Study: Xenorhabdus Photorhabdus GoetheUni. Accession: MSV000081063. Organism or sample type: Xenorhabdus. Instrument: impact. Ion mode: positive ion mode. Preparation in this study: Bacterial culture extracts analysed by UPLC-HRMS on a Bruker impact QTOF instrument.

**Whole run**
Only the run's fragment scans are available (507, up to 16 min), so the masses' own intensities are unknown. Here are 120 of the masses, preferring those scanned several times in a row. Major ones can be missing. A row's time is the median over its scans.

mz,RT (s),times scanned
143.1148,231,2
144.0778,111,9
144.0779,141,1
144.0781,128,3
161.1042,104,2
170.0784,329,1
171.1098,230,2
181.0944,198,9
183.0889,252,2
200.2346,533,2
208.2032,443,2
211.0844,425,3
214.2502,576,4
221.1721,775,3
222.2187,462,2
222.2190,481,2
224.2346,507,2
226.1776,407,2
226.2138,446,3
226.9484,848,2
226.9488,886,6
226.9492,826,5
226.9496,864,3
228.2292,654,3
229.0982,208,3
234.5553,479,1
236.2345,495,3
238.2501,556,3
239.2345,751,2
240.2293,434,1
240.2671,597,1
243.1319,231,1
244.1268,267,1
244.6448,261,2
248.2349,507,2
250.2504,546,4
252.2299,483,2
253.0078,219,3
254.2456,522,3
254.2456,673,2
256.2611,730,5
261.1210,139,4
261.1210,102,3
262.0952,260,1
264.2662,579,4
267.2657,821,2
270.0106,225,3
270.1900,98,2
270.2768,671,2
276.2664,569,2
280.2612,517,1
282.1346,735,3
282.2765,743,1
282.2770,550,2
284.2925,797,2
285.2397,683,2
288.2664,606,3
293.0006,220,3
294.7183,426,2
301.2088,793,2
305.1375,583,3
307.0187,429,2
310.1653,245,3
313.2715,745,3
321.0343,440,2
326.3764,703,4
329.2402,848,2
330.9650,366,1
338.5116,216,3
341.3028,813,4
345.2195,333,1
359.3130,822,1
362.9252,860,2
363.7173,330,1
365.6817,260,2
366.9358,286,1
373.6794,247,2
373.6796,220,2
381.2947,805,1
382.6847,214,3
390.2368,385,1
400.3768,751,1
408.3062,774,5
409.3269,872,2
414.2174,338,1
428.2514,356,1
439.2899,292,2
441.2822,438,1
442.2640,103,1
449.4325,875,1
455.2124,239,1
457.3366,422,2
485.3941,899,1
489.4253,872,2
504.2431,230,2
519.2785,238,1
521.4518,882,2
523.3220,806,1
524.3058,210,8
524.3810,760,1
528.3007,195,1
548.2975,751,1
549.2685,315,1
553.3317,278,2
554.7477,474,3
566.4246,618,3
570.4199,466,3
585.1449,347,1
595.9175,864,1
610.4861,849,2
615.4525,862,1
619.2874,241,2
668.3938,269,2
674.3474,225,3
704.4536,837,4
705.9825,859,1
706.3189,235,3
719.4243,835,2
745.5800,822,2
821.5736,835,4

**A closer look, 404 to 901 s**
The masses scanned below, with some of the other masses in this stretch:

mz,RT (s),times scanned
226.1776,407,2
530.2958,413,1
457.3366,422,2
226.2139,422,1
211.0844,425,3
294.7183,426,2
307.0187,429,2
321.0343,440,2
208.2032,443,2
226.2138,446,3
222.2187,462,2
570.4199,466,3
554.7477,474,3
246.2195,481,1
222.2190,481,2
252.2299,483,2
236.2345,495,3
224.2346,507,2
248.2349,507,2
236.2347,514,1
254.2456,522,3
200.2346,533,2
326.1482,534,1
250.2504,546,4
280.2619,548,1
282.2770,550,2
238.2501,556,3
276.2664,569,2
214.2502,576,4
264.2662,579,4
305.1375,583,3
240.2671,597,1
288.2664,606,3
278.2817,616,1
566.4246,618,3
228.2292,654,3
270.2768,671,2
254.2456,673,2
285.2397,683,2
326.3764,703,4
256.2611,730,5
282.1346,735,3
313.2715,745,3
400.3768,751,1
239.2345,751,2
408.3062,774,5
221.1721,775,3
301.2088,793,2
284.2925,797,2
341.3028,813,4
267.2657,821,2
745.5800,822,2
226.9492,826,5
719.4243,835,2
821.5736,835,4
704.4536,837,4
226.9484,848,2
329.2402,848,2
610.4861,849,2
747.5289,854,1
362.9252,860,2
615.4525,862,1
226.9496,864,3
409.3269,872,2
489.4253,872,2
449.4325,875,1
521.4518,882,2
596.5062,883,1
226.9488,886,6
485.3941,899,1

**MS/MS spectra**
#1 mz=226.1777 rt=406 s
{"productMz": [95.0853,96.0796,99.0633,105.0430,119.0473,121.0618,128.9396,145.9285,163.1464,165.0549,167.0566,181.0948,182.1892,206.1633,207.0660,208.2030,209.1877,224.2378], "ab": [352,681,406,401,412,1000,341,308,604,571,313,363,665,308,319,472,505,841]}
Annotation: Ion formula probably C13H24NO2+. This scan alone may not settle the call. Much of the strong signal is not assigned to this ion.

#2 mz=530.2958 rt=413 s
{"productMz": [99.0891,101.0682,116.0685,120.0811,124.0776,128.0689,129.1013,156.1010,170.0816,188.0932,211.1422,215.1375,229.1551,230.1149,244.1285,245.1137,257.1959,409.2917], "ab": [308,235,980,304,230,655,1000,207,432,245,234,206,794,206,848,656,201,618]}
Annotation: Ion formula probably C27H40N5O6+. The call may need more than this one scan.
Peaks: m/z 409.2917 C25H37N4O+ | m/z 245.1137 C15H17O3+ | m/z 230.1149 C14H16NO2+ | m/z 215.1375 C10H19N2O3+ | m/z 211.1422 C11H19N2O2+ | m/z 156.1010 C8H14NO2+ | m/z 129.1013 C6H13N2O+ | m/z 128.0689 C6H10NO2+ | m/z 120.0811 C8H10N+ | m/z 116.0685 C5H10NO2+ | m/z 99.0891 C5H11N2+

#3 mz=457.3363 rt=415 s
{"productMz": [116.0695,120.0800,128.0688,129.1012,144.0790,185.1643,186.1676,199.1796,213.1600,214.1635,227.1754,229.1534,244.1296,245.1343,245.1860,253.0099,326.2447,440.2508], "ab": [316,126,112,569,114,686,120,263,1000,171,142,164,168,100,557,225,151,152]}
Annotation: C23H45N4O5+; most likely C23H44N4O5 as [M+H]+. No structure assigned.
Peaks: m/z 326.2447 C22H32NO+ | m/z 245.1343 C12H21O5+ | m/z 229.1534 C11H21N2O3+ | m/z 199.1796 C11H23N2O+ | m/z 185.1643 C10H21N2O+ | m/z 144.0790 C10H10N+ | m/z 129.1012 C6H13N2O+ | m/z 128.0688 C6H10NO2+ | m/z 120.0800 C8H10N+ | m/z 116.0695 C5H10NO2+

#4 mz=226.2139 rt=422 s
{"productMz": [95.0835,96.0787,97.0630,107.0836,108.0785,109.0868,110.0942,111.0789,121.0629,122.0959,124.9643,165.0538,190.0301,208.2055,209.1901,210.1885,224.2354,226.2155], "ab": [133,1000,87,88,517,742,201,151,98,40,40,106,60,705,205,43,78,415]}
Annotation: Ion formula probably C14H28NO+.
Peaks: m/z 226.2155 precursor | m/z 209.1901 C14H25O+ (loss of NH3) | m/z 208.2055 C14H26N+ (loss of H2O) | m/z 122.0959 C8H12N+ | m/z 111.0789 C7H11O+ | m/z 110.0942 C7H12N+ | m/z 108.0785 C7H10N+ | m/z 107.0836 C8H11+ | m/z 97.0630 C6H9O+ | m/z 96.0787 C6H10N+ | m/z 95.0835 C7H11+

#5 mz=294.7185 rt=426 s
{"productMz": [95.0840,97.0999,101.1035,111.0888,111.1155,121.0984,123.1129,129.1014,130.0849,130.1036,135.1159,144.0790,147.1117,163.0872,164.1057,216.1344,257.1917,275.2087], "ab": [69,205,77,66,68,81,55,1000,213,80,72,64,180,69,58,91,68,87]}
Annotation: No formula scored well. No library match.

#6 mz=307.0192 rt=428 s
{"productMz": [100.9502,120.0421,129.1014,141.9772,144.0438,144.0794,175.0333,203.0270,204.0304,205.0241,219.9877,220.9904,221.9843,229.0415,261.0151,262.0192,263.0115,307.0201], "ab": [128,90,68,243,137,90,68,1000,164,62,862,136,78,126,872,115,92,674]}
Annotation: [M+H]+ of C13H10N2O3S2; best candidate, uncertain: O=C(O)C1CSC(c2csc(-c3ccccc3O)n2)=N1. Likely class: Carboxylic acids and derivatives.
Peaks: m/z 307.0201 precursor | m/z 261.0151 C12H9N2OS2+ (loss of CH2O2) | m/z 229.0415 C12H9N2OS+ (loss of CH2O2S) | m/z 219.9877 C10H6NOS2+ (loss of C3H5NO2) | m/z 144.0794 C10H10N+ | m/z 144.0438 C9H6NO+ | m/z 141.9772 C5H4NS2+ | m/z 120.0421 C7H6NO+ | m/z 100.9502 C3HS2+
Chance of each structure for C13H10N2O3S2 [M+H]+: O=C(O)C1CSC(c2csc(-c3ccccc3O)n2)=N1: 0.69 | something else: 0.31

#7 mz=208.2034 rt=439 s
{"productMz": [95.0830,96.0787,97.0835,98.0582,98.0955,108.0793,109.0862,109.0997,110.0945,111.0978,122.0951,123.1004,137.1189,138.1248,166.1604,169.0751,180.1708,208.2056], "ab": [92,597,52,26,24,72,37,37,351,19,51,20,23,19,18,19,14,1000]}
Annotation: C14H26N+; most likely C14H25N as [M+H]+. No structure assigned. This scan alone may not settle the call.
Peaks: m/z 208.2056 precursor | m/z 122.0951 C8H12N+ (loss of C6H14) | m/z 110.0945 C7H12N+ (loss of C7H14) | m/z 109.0997 C8H13+ (loss of C6H13N) | m/z 108.0793 C7H10N+ | m/z 96.0787 C6H10N+ | m/z 95.0830 C7H11+
Chance of each structure for C14H25N [M+H]+: Koreenceine A, CCCCCCCC=CC1=NCCCC1: 0.35 | something else: 0.65

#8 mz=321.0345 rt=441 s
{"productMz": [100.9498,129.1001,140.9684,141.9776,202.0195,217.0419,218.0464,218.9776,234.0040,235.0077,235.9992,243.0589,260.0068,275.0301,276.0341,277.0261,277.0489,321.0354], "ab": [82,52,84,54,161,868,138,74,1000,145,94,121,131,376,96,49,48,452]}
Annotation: C14H13N2O3S2+; most likely C14H12N2O3S2 as [M+H]+. No structure assigned.
Peaks: m/z 321.0354 precursor | m/z 275.0301 C13H11N2OS2+ (loss of CH2O2) | m/z 243.0589 C13H11N2OS+ (loss of CH2O2S) | m/z 234.0040 C11H8NOS2+ (loss of C3H5NO2) | m/z 141.9776 C5H4NS2+ | m/z 100.9498 C3HS2+
Chance of each structure for C14H12N2O3S2 [M+H]+: COc1ccccc1-c1nc(C2=NC(C(=O)O)CS2)cs1 (in silico): 0.13 | something else: 0.87

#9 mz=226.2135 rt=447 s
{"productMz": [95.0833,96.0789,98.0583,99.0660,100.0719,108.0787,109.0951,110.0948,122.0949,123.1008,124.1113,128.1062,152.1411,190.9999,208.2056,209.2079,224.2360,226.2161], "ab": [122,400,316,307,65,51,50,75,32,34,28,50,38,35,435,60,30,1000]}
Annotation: The ion is best explained as C14H28NO+.
Peaks: m/z 226.2161 precursor | m/z 208.2056 C14H26N+ (loss of H2O) | m/z 152.1411 C10H18N+ (loss of C4H10O) | m/z 128.1062 C7H14NO+ (loss of C7H14) | m/z 124.1113 C8H14N+ | m/z 122.0949 C8H12N+ | m/z 110.0948 C7H12N+ | m/z 108.0787 C7H10N+ | m/z 98.0583 C5H8NO+ | m/z 96.0789 C6H10N+ | m/z 95.0833 C7H11+

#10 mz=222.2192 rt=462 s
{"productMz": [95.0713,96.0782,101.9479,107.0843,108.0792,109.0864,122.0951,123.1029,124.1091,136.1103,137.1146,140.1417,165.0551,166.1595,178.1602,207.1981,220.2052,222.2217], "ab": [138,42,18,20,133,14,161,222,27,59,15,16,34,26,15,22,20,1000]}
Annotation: C15H28N+; most likely C15H27N as [M+H]+. No structure assigned.
Peaks: m/z 222.2217 precursor | m/z 140.1417 C9H18N+ (loss of C6H10) | m/z 136.1103 C9H14N+ (loss of C6H14) | m/z 122.0951 C8H12N+ | m/z 108.0792 C7H10N+ | m/z 107.0843 C8H11+ | m/z 96.0782 C6H10N+

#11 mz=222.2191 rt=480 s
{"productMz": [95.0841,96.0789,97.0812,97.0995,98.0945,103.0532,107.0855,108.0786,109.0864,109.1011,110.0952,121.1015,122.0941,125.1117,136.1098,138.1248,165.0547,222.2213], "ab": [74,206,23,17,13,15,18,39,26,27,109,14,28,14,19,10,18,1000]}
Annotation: Ion formula probably C15H28N+. This scan alone may not settle the call.
Peaks: m/z 222.2213 precursor | m/z 138.1248 C9H16N+ (loss of C6H12) | m/z 136.1098 C9H14N+ (loss of C6H14) | m/z 122.0941 C8H12N+ | m/z 121.1015 C9H13+ | m/z 110.0952 C7H12N+ | m/z 109.1011 C8H13+ | m/z 108.0786 C7H10N+ | m/z 107.0855 C8H11+ | m/z 98.0945 C6H12N+ | m/z 97.0995 C7H13+ | m/z 96.0789 C6H10N+ | m/z 95.0841 C7H11+

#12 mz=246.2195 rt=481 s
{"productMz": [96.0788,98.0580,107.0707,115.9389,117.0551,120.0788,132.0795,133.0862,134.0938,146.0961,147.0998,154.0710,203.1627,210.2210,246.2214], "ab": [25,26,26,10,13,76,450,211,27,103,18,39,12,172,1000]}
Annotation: Ion formula probably C17H28N+.
Peaks: m/z 246.2214 precursor | m/z 146.0961 C10H12N+ | m/z 134.0938 C9H12N+ | m/z 132.0795 C9H10N+ | m/z 120.0788 C8H10N+ | m/z 96.0788 C6H10N+
Chance of each structure for C17H27N [M+H]+: 5aTHQ-8i, CC(C)CCCCCc1cccc2c1CCCN2: 0.07 | 5aTHQ-8n, CCCCCCCCc1cccc2c1CCCN2: 0.05 | 2-methyl-6-[(E)-undec-1-enyl]pyridine, CCCCCCCCCC=Cc1cccc(C)n1: 0.04 | something else: 0.84

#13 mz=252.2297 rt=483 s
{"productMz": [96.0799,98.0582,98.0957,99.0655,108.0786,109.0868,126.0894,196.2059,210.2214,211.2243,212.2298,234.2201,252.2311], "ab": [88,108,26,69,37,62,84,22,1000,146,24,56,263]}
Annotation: Ion formula probably C16H30NO+.
Peaks: m/z 252.2311 precursor | m/z 234.2201 C16H28N+ (loss of H2O) | m/z 210.2214 C14H28N+ (loss of C2H2O) | m/z 126.0894 C7H12NO+ | m/z 98.0582 C5H8NO+ | m/z 96.0799 C6H10N+

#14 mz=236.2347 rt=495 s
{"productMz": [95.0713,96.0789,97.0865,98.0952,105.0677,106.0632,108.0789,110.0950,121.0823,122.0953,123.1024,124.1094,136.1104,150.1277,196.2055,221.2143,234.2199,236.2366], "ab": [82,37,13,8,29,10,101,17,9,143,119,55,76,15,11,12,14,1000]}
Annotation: Ion formula probably C16H30N+.
Peaks: m/z 236.2366 precursor | m/z 196.2055 C13H26N+ (loss of C3H4) | m/z 150.1277 C10H16N+ (loss of C6H14) | m/z 136.1104 C9H14N+ | m/z 124.1094 C8H14N+ | m/z 122.0953 C8H12N+ | m/z 110.0950 C7H12N+ | m/z 108.0789 C7H10N+ | m/z 105.0677 C8H9+ | m/z 98.0952 C6H12N+ | m/z 96.0789 C6H10N+

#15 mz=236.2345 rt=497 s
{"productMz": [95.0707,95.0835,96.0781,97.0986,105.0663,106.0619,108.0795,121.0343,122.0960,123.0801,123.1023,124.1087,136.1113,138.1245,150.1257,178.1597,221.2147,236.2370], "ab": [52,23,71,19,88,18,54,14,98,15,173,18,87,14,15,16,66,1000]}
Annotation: Ion formula probably C16H30N+.
Peaks: m/z 236.2370 precursor | m/z 150.1257 C10H16N+ (loss of C6H14) | m/z 136.1113 C9H14N+ | m/z 122.0960 C8H12N+ | m/z 108.0795 C7H10N+ | m/z 97.0986 C7H13+ | m/z 96.0781 C6H10N+ | m/z 95.0835 C7H11+

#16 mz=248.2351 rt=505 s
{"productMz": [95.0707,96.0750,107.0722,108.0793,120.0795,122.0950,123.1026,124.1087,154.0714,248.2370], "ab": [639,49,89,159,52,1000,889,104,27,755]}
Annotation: Tentative formulas, best first: C17H30N+ 0.72. The first would be C17H29N as [M+H]+. If C17H30N+: fragments: 122.0950 C8H12N+, 120.0795 C8H10N+, 108.0793 C7H10N+. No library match.

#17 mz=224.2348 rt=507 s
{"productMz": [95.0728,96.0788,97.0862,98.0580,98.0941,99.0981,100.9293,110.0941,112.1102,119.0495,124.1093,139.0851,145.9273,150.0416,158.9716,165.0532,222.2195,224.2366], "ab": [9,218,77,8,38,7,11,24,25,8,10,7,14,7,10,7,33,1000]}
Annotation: Ion formula probably C15H30N+. This scan alone may not settle the call.
Peaks: m/z 224.2366 precursor | m/z 124.1093 C8H14N+ | m/z 112.1102 C7H14N+ | m/z 110.0941 C7H12N+ | m/z 98.0941 C6H12N+ | m/z 96.0788 C6H10N+

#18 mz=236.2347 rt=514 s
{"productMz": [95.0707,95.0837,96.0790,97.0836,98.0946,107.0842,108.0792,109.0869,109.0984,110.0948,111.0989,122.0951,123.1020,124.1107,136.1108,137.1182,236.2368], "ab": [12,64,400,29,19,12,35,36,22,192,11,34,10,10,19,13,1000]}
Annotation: Ion formula probably C16H30N+.
Peaks: m/z 236.2368 precursor | m/z 136.1108 C9H14N+ | m/z 122.0951 C8H12N+ | m/z 110.0948 C7H12N+ | m/z 109.0984 C8H13+ | m/z 108.0792 C7H10N+ | m/z 98.0946 C6H12N+ | m/z 96.0790 C6H10N+ | m/z 95.0837 C7H11+

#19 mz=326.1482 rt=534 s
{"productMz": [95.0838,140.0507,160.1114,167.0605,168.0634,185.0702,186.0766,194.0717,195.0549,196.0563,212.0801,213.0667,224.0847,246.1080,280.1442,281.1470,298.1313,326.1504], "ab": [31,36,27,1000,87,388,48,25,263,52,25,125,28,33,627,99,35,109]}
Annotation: C18H20N3O3+; most likely C18H19N3O3 as [M+H]+. No structure assigned.
Peaks: m/z 326.1504 precursor | m/z 280.1442 C17H18N3O+ (loss of CH2O2) | m/z 213.0667 C17H9+ | m/z 195.0549 C12H7N2O+ | m/z 185.0702 C11H9N2O+ | m/z 167.0605 C11H7N2+
Chance of each structure for C18H19N3O3 [M+H]+: CCC(C)C(NC(=O)c1cc2c(cn1)[nH]c1ccccc12)C(=O)O: 0.12 | CCC(C)C(NC(=O)c1nccc2c1[nH]c1ccccc12)C(=O)O (in silico): 0.09 | CC(C)CC(NC(=O)c1cc2c(cn1)[nH]c1ccccc12)C(=O)O: 0.05 | something else: 0.74

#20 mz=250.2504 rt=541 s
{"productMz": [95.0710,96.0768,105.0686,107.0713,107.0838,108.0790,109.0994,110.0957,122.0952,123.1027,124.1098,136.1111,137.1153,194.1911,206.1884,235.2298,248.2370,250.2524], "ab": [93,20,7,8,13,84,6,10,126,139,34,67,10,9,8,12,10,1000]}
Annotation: C17H32N+; most likely C17H31N as [M+H]+. No structure assigned.
Peaks: m/z 250.2524 precursor | m/z 206.1884 C14H24N+ (loss of C3H8) | m/z 136.1111 C9H14N+ | m/z 124.1098 C8H14N+ | m/z 122.0952 C8H12N+ | m/z 110.0957 C7H12N+ | m/z 109.0994 C8H13+ | m/z 108.0790 C7H10N+ | m/z 107.0838 C8H11+ | m/z 105.0686 C8H9+

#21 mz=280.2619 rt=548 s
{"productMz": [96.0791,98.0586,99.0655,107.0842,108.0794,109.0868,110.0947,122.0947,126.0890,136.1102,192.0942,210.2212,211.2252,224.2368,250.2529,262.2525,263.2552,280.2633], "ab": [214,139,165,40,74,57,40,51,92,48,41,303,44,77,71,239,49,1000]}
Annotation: Ion formula C18H34NO+; adduct and structure open.
Peaks: m/z 280.2633 precursor | m/z 262.2525 C18H32N+ (loss of H2O) | m/z 250.2529 C17H32N+ (loss of CH2O) | m/z 224.2368 C15H30N+ (loss of C3H4O) | m/z 210.2212 C14H28N+ (loss of C4H6O) | m/z 136.1102 C9H14N+ | m/z 126.0890 C7H12NO+ | m/z 122.0947 C8H12N+ | m/z 110.0947 C7H12N+ | m/z 108.0794 C7H10N+ | m/z 107.0842 C8H11+ | m/z 98.0586 C5H8NO+ | m/z 96.0791 C6H10N+

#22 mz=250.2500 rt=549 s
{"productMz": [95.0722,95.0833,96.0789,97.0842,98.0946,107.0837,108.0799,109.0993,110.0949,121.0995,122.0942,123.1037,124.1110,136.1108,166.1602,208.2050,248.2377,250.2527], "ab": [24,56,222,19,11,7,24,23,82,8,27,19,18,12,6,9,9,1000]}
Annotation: Ion formula C17H32N+; adduct and structure open.
Peaks: m/z 250.2527 precursor | m/z 136.1108 C9H14N+ | m/z 124.1110 C8H14N+ | m/z 122.0942 C8H12N+ | m/z 110.0949 C7H12N+ | m/z 109.0993 C8H13+ | m/z 108.0799 C7H10N+ | m/z 98.0946 C6H12N+ | m/z 96.0789 C6H10N+ | m/z 95.0833 C7H11+

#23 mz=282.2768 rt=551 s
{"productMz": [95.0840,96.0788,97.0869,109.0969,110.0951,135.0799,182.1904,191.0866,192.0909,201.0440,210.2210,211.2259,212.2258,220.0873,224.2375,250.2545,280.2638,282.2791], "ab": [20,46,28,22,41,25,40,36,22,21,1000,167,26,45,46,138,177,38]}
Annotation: C18H36NO+; most likely C18H35NO as [M+H]+. No structure assigned.
Peaks: m/z 282.2791 precursor | m/z 224.2375 C15H30N+ (loss of C3H6O) | m/z 210.2210 C14H28N+ (loss of C4H8O) | m/z 110.0951 C7H12N+ | m/z 96.0788 C6H10N+

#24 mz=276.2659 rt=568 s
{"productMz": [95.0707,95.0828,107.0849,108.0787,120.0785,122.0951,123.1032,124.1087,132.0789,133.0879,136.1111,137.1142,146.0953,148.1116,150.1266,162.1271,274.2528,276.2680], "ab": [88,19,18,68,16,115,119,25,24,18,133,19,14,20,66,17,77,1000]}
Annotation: Ion formula C19H34N+; adduct and structure open.
Peaks: m/z 276.2680 precursor | m/z 162.1271 C11H16N+ | m/z 150.1266 C10H16N+ | m/z 148.1116 C10H14N+ | m/z 136.1111 C9H14N+ | m/z 122.0951 C8H12N+ | m/z 120.0785 C8H10N+ | m/z 108.0787 C7H10N+ | m/z 107.0849 C8H11+ | m/z 95.0828 C7H11+

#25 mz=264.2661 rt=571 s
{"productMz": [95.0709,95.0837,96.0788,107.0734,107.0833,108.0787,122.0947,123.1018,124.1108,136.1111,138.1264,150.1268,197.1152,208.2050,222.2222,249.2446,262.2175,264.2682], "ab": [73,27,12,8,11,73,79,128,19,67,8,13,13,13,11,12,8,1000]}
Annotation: Ion formula probably C18H34N+.
Peaks: m/z 264.2682 precursor | m/z 208.2050 C14H26N+ (loss of C4H8) | m/z 150.1268 C10H16N+ | m/z 138.1264 C9H16N+ | m/z 136.1111 C9H14N+ | m/z 124.1108 C8H14N+ | m/z 122.0947 C8H12N+ | m/z 108.0787 C7H10N+ | m/z 107.0833 C8H11+ | m/z 96.0788 C6H10N+ | m/z 95.0837 C7H11+

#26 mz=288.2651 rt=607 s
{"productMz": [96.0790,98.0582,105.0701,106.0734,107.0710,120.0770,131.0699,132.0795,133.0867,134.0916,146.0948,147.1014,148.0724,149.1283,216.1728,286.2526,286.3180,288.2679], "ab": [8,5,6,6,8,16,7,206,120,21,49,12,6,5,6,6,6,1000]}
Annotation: Tentative formulas, best first: C20H34N+ 0.37. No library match.

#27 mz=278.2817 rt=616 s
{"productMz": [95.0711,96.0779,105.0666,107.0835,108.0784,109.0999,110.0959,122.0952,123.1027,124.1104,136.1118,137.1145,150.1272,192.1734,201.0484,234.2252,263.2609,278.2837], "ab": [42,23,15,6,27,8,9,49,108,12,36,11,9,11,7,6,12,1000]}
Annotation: Ion formula probably C19H36N+.
Peaks: m/z 278.2837 precursor | m/z 192.1734 C13H22N+ (loss of C6H14) | m/z 150.1272 C10H16N+ | m/z 136.1118 C9H14N+ | m/z 124.1104 C8H14N+ | m/z 122.0952 C8H12N+ | m/z 110.0959 C7H12N+ | m/z 109.0999 C8H13+ | m/z 108.0784 C7H10N+ | m/z 107.0835 C8H11+

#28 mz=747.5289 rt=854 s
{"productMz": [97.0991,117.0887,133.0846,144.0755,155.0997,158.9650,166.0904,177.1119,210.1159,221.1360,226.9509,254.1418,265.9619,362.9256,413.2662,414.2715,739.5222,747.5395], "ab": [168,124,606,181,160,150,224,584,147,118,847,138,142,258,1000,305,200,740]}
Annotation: Low-mass fragments fit 97.0991 C7H13+. No formula scored well. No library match.

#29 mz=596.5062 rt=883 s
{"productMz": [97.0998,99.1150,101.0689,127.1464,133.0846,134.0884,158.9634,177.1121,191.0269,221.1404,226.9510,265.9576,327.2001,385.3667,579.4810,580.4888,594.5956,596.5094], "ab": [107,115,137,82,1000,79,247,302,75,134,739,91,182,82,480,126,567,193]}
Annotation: C32H70NO8+; most likely C32H66O8 as [M+NH4]+. No structure assigned.
Peaks: m/z 596.5094 precursor | m/z 579.4810 C32H67O8+ (loss of NH3) | m/z 327.2001 C14H31O8+ | m/z 127.1464 C9H19+ | m/z 99.1150 C7H15+ | m/z 97.0998 C7H13+
Chance of each structure for C32H66O8 [M+NH4]+: CCCCCCCCCCCCCCCCCCOCCOCCOCCOCCOCCOCCOCCO: 0.40 | something else: 0.60

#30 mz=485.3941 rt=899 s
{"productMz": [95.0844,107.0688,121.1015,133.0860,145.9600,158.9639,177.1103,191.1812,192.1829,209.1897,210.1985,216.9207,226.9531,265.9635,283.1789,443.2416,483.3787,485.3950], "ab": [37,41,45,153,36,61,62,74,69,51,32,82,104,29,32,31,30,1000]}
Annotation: Low-mass fragments fit 121.1015 C9H13+, 107.0688 C4H11O3+. No formula scored well. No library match.

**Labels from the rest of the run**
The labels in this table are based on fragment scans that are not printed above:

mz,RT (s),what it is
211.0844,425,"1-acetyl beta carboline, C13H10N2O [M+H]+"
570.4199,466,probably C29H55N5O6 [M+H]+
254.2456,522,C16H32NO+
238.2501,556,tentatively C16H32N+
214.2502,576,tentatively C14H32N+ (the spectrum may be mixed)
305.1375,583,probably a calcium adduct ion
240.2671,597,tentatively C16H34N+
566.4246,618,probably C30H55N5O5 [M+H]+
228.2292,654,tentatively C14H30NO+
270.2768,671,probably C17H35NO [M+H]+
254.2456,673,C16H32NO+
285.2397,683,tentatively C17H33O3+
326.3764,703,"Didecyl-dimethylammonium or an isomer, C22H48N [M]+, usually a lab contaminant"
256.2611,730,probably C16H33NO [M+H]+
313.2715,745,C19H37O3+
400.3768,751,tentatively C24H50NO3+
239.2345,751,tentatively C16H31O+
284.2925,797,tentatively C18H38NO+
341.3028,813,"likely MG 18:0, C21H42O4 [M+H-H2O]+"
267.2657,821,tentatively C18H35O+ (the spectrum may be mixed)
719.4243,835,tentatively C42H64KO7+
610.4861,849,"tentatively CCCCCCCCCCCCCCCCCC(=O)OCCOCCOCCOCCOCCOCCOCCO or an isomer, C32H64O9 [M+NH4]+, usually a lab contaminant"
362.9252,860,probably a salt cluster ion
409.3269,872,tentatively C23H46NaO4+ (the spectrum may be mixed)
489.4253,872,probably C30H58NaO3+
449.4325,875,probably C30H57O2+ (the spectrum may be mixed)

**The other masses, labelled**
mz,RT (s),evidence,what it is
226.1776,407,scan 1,tentatively C13H24NO2+ (the spectrum may be mixed)
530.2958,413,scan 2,tentatively C27H40N5O6+
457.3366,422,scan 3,probably C23H44N4O5 [M+H]+
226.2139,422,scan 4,tentatively C14H28NO+
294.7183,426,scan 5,unknown
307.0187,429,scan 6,"tentatively O=C(O)C1CSC(c2csc(-c3ccccc3O)n2)=N1, C13H10N2O3S2 [M+H]+"
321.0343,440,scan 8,probably C14H12N2O3S2 [M+H]+
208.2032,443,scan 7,probably C14H25N [M+H]+
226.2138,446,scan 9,C14H28NO+
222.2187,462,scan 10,probably C15H27N [M+H]+
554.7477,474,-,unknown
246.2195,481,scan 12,tentatively C17H28N+
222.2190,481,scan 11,tentatively C15H28N+
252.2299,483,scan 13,tentatively C16H30NO+
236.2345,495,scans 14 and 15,tentatively C16H30N+
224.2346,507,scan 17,tentatively C15H30N+
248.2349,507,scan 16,unknown
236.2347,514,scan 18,tentatively C16H30N+
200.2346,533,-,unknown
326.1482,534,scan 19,probably C18H19N3O3 [M+H]+
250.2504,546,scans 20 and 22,probably C17H31N [M+H]+
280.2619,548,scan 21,C18H34NO+
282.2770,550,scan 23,probably C18H35NO [M+H]+
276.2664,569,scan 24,C19H34N+
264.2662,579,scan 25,tentatively C18H34N+
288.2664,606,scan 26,unknown
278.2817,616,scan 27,tentatively C19H36N+
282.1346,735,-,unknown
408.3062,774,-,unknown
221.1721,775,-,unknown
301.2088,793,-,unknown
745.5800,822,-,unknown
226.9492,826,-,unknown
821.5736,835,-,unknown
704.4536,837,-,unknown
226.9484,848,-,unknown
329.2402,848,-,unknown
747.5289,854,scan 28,unknown
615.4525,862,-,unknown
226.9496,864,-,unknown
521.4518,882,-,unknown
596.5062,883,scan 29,probably C32H66O8 [M+NH4]+
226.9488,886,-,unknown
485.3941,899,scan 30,unknown